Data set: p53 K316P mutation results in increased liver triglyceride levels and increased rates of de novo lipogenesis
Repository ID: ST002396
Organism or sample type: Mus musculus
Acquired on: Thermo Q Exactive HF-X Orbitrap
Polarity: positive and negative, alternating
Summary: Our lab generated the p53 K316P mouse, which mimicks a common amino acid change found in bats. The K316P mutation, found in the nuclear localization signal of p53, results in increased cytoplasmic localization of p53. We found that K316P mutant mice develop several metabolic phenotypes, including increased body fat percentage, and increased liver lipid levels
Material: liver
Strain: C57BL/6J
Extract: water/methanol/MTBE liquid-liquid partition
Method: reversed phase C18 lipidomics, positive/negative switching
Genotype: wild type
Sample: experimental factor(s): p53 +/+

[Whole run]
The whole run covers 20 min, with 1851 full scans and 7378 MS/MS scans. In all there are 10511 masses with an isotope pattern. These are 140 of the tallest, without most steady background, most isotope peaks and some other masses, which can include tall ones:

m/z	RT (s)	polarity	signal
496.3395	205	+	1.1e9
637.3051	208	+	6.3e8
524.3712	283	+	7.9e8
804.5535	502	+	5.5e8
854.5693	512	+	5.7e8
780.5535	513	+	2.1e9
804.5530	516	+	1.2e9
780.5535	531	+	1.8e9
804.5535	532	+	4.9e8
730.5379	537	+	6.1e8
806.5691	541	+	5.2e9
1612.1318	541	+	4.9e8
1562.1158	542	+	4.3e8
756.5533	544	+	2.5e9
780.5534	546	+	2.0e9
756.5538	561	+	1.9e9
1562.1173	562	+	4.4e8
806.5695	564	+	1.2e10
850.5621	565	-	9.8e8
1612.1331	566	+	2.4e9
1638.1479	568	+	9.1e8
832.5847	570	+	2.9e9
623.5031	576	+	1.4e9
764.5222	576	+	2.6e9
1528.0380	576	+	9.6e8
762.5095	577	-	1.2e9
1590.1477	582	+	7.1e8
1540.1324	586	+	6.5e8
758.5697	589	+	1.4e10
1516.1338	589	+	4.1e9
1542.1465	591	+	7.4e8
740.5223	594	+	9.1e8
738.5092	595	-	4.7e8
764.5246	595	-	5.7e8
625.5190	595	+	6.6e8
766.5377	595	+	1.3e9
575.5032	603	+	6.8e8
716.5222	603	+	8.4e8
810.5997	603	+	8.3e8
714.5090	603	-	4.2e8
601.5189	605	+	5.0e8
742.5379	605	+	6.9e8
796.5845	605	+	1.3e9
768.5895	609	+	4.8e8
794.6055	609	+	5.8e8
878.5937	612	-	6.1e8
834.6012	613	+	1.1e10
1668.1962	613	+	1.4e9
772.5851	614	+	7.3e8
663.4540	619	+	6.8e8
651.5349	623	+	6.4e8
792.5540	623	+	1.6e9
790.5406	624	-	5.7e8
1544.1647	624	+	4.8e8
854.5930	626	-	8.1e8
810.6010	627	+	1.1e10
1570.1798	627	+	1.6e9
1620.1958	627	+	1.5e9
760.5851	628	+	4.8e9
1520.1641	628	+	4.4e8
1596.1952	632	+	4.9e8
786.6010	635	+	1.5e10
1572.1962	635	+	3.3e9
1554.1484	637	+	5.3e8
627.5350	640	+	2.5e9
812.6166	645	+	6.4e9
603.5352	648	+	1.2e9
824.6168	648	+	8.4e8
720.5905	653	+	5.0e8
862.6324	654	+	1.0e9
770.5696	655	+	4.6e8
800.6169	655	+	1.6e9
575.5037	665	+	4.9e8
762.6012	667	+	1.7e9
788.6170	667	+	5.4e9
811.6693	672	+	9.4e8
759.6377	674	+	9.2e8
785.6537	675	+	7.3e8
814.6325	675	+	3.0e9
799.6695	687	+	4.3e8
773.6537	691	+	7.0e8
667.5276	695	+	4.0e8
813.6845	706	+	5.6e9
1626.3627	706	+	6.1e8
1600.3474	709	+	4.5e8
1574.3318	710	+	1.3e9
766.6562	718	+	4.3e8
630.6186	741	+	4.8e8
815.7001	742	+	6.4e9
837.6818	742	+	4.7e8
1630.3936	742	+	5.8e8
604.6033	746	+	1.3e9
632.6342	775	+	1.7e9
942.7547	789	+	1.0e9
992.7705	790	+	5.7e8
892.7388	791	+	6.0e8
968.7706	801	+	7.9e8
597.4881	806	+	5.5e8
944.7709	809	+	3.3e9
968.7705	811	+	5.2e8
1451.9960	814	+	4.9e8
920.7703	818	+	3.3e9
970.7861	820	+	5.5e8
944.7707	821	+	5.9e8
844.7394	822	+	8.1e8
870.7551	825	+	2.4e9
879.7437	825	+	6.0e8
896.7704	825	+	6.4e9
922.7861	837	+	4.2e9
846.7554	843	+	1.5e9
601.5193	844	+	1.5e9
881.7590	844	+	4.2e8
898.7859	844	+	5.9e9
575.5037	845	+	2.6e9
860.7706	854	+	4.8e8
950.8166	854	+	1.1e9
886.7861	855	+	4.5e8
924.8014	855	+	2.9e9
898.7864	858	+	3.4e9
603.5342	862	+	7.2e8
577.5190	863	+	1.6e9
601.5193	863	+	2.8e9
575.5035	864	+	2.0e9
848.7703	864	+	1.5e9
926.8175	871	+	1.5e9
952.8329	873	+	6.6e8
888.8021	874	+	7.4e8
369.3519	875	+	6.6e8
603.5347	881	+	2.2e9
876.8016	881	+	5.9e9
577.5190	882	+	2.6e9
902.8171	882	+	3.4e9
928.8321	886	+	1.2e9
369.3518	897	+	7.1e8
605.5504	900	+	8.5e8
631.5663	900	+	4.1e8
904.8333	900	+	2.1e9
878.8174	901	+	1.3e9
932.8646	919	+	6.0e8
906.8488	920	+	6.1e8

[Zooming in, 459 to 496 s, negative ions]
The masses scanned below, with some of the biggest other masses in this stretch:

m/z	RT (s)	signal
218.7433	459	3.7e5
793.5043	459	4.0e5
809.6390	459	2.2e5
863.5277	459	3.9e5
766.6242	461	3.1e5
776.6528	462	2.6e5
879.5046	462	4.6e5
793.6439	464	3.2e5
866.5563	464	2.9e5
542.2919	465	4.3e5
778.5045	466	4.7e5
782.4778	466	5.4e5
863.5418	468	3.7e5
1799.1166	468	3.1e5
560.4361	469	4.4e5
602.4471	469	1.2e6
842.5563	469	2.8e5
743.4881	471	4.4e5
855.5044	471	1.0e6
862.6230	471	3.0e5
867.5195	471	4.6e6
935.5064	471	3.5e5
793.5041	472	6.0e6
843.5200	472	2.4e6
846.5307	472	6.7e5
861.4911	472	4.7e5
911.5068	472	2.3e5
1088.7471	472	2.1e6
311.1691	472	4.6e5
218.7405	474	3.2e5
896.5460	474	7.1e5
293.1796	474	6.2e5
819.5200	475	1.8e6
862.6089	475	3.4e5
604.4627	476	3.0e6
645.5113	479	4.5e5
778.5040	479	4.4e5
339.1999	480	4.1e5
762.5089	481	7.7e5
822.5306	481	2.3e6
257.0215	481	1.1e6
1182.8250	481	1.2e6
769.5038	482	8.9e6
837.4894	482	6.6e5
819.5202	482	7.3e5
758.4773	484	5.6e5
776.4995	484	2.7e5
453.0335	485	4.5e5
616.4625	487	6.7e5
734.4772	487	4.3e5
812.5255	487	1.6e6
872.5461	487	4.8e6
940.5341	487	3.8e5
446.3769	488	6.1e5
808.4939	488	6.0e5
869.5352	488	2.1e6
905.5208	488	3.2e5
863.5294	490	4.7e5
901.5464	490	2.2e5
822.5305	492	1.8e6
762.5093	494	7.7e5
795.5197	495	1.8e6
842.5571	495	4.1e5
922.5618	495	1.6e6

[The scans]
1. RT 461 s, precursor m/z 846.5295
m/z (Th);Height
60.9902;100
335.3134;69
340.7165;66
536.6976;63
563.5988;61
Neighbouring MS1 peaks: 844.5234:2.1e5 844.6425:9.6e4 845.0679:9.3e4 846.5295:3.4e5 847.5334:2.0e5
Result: Best ion formula, uncertain: C47H77NO10P-. Much of the strong signal is not assigned to this ion.

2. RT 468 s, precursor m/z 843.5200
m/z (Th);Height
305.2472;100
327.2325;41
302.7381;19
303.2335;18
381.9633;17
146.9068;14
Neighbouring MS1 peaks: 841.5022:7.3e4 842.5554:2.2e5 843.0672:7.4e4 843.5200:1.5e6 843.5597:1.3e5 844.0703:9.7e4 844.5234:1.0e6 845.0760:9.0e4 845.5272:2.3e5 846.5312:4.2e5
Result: Ion formula C48H76O10P-; adduct and structure open.

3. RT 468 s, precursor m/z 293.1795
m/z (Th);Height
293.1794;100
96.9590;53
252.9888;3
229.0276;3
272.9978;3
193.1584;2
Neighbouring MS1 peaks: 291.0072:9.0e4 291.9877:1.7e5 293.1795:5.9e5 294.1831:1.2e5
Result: Ion C14H29O4S-, likely [M-H]- of C14H30O4S; structure open.

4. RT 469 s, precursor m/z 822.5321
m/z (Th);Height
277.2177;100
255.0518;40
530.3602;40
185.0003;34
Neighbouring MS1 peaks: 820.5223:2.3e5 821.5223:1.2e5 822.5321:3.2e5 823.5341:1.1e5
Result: Probably PC 36:6, C44H76NO8P, as [M+HCOO]-. This scan alone may not settle the call. Confidence 0.76.
Annotated peaks:
m/z 255.0518 C11H11O7-
m/z 277.2177 C18H29O2-

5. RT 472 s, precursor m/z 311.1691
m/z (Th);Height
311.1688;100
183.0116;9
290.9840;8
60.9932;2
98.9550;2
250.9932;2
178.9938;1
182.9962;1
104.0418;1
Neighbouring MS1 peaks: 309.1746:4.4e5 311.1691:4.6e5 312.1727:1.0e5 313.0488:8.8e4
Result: Ion C17H27O3S-, likely [M-H]- of C17H28O3S; structure open.

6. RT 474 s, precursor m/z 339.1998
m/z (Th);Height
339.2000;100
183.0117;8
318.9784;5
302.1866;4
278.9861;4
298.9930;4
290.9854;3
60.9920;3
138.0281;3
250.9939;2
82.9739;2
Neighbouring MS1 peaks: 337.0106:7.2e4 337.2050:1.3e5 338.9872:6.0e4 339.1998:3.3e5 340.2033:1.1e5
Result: Ion C19H31O3S-, likely [M-H]- of C19H32O3S; structure open.

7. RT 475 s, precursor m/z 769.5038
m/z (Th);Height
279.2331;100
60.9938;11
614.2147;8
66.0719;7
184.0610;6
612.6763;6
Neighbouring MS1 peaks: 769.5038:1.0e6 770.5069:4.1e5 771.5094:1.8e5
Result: Ion C42H74O10P-, likely [M-H]- of C42H75O10P; structure open. Confidence 0.80. Class: Glycerophospholipids.
Annotated peaks:
m/z 60.9938 CHO3-
m/z 279.2331 C18H31O2-

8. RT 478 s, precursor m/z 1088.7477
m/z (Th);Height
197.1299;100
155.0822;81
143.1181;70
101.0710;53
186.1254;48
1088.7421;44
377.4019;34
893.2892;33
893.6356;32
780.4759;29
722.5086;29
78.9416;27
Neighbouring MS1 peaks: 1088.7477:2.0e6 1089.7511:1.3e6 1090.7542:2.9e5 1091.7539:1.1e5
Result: Best ion formula, uncertain: C55H98N11O11-. This scan alone may not settle the call. Confidence 0.70.
Structure candidates for C55H99N11O11 [M-H]-, most likely first:
CCC1NC(=O)CN(C)C(=O)C(C(C)C)N(C)C(=O)C(CC(C)C)N(C)C(=O)C(CC(C)C)N(C)C(=O)C(C)NC(=O)C(C)NC(=O)C(CC(C)C)N(C)C(=O)C(C(C)C)NC(=O)C(CC(C)C)N(C)C(=O)CN(C)C1=O (0.10)
something else (0.90)
Annotated peaks:
m/z 155.0822 C5H9N5O-•
m/z 186.1254 C8H16N3O2-
m/z 197.1299 C10H17N2O2-
m/z 1088.7421 C55H98N11O11- precursor

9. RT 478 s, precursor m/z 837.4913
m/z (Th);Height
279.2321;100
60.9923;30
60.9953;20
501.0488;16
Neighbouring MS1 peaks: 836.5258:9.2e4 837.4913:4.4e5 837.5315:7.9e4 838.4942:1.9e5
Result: Appears at about the same time as scan 7, and the two masses fit one molecule, C42H75O10P, as [M-H]- there and [M-H+HCOONa]- here. So this ion is probably C43H75NaO12P-.
Annotated peaks:
m/z 279.2321 C16H32NaO2-

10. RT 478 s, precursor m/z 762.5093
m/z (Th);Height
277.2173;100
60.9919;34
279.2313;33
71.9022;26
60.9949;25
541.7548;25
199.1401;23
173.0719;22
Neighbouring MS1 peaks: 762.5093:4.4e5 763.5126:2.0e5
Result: Ion C43H73NO8P-, likely [M-H]- of C43H74NO8P; structure open.

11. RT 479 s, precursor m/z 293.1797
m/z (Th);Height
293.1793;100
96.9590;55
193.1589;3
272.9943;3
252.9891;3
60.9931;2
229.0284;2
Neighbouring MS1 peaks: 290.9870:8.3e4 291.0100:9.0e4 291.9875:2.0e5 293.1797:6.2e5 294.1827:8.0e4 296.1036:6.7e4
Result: Ion C14H29O4S-, likely [M-H]- of C14H30O4S; structure open.

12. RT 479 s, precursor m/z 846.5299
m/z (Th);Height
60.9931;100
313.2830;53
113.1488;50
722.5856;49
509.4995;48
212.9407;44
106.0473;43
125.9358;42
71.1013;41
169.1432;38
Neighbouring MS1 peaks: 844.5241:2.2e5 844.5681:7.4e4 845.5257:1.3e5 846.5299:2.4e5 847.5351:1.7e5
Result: A weak lead: PE 40:8, C45H74NO8P, [M+CH3COO]-. Much of the strong signal is not assigned to this ion.

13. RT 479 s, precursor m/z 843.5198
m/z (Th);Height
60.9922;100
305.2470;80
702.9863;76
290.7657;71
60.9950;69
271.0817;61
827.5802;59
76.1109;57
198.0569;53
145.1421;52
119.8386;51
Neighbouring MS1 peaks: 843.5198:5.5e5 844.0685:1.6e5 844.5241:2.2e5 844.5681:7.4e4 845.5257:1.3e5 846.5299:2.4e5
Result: Best ion formula, uncertain: C48H76O10P-. This scan alone may not settle the call. Much of the strong signal is not assigned to this ion.

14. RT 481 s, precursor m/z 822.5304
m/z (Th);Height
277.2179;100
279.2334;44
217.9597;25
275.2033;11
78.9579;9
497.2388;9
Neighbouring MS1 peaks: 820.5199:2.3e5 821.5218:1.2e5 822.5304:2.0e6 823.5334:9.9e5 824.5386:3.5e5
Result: Probably PC 36:6, C44H76NO8P, as [M+HCOO]-. Confidence 0.73.
Annotated peaks:
m/z 275.2033 C18H27O2-
m/z 277.2179 C18H29O2-
m/z 279.2334 C18H31O2-

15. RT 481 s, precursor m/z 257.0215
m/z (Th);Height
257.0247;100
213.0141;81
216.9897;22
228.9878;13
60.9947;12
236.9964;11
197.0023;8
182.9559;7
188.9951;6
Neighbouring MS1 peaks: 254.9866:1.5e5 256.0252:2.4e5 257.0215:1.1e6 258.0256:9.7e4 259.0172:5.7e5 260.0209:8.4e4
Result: Probably not a sample metabolite as such: nickel adduct ion, NiC6H16N2O3Cl-. This scan alone may not settle the call. Confidence 0.71.

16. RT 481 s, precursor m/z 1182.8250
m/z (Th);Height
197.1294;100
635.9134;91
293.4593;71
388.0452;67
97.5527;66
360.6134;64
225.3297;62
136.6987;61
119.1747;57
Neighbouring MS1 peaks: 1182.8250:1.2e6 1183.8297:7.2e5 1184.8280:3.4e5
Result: Best ion formula, uncertain: C62H108N11O11-. Another ion of the same compound would help confirm this. Much of the strong signal is not assigned to this ion.

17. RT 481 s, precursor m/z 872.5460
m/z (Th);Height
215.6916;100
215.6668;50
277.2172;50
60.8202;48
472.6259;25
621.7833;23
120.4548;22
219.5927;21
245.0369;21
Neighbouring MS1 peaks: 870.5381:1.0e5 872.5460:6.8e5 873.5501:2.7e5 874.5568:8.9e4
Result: Ion formula C49H79NO10P-; adduct and structure open. This scan alone may not settle the call. Much of the strong signal is not assigned to this ion.

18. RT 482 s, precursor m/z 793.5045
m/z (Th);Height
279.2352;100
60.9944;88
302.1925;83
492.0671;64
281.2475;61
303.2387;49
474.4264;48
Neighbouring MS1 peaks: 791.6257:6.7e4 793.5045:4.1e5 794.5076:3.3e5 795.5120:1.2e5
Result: Ion C44H74O10P-, likely [M-H]- of C44H75O10P; structure open.

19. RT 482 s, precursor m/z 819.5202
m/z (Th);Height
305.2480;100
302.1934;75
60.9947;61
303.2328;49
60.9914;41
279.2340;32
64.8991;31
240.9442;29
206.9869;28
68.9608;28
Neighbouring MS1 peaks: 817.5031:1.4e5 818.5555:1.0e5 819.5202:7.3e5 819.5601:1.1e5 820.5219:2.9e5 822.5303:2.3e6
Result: Best ion formula, uncertain: C46H76O10P-. Much of the strong signal is not assigned to this ion.

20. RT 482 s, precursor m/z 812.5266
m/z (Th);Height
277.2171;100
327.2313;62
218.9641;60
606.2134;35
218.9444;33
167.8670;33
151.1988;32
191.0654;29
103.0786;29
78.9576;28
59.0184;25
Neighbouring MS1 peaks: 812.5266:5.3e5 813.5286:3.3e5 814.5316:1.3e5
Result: Best ion formula, uncertain: C47H75NO8P-. Another ion of the same compound would help confirm this. Much of the strong signal is not assigned to this ion.

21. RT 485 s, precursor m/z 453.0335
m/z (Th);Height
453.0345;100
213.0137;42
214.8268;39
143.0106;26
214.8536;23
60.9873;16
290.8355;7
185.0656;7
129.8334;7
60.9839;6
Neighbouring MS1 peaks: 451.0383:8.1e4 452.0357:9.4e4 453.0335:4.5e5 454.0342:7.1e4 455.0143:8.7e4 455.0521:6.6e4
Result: Reads as inorganic or metal-containing ion. Confidence 0.65.

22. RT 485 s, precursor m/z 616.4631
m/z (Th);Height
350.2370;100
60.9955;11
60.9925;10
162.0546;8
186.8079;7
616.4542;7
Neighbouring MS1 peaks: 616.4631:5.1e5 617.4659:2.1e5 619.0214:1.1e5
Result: Best ion formula, uncertain: C34H66NO6S-. This scan alone may not settle the call. Confidence 0.70.
Annotated peaks:
m/z 60.9925 CHO3-
m/z 350.2370 C17H36NO4S-

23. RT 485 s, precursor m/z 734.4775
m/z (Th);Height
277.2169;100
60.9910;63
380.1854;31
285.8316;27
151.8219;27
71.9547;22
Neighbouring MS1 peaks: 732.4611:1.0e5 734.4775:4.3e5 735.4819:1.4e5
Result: Best ion formula, uncertain: C41H69NO8P-. This scan alone may not settle the call. Much of the strong signal is not assigned to this ion.

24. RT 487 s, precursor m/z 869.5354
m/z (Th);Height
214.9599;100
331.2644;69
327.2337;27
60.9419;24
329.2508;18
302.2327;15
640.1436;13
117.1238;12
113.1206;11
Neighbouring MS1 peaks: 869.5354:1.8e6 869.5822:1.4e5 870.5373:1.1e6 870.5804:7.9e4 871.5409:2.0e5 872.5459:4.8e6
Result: Best ion formula, uncertain: C50H78O10P-. Confidence 0.88. Class: Glycerophospholipids.
Annotated peaks:
m/z 214.9599 C3H4O9P-
m/z 327.2337 C22H31O2-
m/z 329.2508 C22H33O2-
m/z 331.2644 C22H35O2-

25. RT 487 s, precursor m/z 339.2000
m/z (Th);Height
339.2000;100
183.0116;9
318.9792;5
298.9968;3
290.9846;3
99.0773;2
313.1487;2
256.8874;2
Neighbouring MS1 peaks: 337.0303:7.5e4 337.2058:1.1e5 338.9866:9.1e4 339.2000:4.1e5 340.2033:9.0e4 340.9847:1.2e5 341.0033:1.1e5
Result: Ion C19H31O3S-, likely [M-H]- of C19H32O3S; structure open.

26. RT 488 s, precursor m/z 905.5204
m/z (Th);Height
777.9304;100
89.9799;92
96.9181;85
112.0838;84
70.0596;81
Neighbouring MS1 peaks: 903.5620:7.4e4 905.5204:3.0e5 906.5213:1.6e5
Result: Best ion formula, uncertain: C49H78O13P-. This scan alone may not settle the call. Much of the strong signal is not assigned to this ion.

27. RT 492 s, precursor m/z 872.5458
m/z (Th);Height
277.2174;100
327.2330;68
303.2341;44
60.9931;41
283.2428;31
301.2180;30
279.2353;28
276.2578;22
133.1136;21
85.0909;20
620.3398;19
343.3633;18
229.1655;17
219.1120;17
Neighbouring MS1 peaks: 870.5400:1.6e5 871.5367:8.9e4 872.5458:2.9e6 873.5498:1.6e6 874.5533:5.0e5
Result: Ion C49H79NO10P-, likely [M+HCOO]- of C48H78NO8P; structure open. Confidence 0.87. Class: Glycerophospholipids.
Annotated peaks:
m/z 60.9931 CHO3-
m/z 277.2174 C18H29O2-
m/z 279.2353 C18H31O2-
m/z 283.2428 C21H31-
m/z 301.2180 C20H29O2-
m/z 303.2341 C20H31O2-
m/z 620.3398 C33H51NO8P-

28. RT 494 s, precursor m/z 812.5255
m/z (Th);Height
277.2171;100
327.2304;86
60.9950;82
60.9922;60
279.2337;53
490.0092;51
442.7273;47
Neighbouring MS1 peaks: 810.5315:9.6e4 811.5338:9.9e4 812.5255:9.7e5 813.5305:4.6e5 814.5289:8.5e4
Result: Best ion formula, uncertain: C47H75NO8P-.

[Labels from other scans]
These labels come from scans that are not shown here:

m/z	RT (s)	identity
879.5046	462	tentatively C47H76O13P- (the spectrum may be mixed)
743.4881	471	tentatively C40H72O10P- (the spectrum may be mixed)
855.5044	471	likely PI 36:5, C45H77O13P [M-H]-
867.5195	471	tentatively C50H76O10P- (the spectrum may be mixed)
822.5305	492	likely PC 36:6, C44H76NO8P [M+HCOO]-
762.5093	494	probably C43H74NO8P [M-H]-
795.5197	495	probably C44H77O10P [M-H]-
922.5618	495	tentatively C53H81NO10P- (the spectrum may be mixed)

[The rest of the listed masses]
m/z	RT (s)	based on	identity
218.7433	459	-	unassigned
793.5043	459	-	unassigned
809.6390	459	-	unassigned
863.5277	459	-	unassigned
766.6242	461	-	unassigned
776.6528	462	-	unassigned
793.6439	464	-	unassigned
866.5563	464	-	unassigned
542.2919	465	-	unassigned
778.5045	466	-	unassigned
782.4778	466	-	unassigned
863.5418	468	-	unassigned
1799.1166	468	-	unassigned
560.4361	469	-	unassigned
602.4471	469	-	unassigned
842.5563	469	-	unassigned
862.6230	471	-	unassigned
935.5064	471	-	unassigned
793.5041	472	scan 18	probably C44H75O10P [M-H]-
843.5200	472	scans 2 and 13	probably C48H76O10P-
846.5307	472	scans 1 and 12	tentatively PE 40:8, C45H74NO8P [M+CH3COO]- (the spectrum may be mixed)
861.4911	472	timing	probably [M-H+HCOONa]- of the molecule that gives 793.5041 (C44H75O10P)
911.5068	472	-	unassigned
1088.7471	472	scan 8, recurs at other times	tentatively C55H98N11O11- (perhaps background, or a peak's tail)
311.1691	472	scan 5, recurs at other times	probably C17H28O3S [M-H]- (perhaps background, or a peak's tail)
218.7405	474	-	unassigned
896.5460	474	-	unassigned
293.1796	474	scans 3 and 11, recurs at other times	probably C14H30O4S [M-H]- (perhaps background, or a peak's tail)
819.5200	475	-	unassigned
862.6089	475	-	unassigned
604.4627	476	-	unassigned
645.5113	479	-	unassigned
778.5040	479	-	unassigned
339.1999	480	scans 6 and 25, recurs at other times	probably C19H32O3S [M-H]- (perhaps background, or a peak's tail)
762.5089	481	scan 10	probably C43H74NO8P [M-H]-
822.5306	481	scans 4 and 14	likely PC 36:6, C44H76NO8P [M+HCOO]-
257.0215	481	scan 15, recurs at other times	probably a nickel adduct ion (perhaps background, or a peak's tail)
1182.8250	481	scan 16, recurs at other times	tentatively C62H108N11O11- (the spectrum may be mixed) (perhaps background, or a peak's tail)
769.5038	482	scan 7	probably C42H75O10P [M-H]-
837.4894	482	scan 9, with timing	probably [M-H+HCOONa]- of the molecule that gives 769.5038 (C42H75O10P)
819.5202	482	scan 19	tentatively C46H76O10P- (the spectrum may be mixed)
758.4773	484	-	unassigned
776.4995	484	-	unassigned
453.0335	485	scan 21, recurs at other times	probably an inorganic or metal-containing ion (perhaps background, or a peak's tail)
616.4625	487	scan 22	tentatively C34H66NO6S-
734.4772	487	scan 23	tentatively C41H69NO8P- (the spectrum may be mixed)
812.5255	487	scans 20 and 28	tentatively C47H75NO8P- (the spectrum may be mixed)
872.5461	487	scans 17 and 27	probably C48H78NO8P [M+HCOO]-
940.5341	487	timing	probably [M+HCOO+HCOONa]- of the molecule that gives 872.5461 (C48H78NO8P)
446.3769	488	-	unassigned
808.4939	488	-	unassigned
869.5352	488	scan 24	tentatively C50H78O10P-
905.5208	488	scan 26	tentatively C49H78O13P- (the spectrum may be mixed)
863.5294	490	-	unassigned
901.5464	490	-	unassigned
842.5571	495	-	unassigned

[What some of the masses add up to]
- At 472 s, 2 masses probably come from one molecule, C44H75O10P: 793.5041 [M-H]- and 861.4911 [M-H+HCOONa]-.
- At 482 s, 2 masses probably come from one molecule, C42H75O10P: 769.5038 [M-H]- and 837.4894 [M-H+HCOONa]-.
- At 487 s, 2 masses probably come from one molecule, C48H78NO8P: 872.5461 [M+HCOO]- and 940.5341 [M+HCOO+HCOONa]-.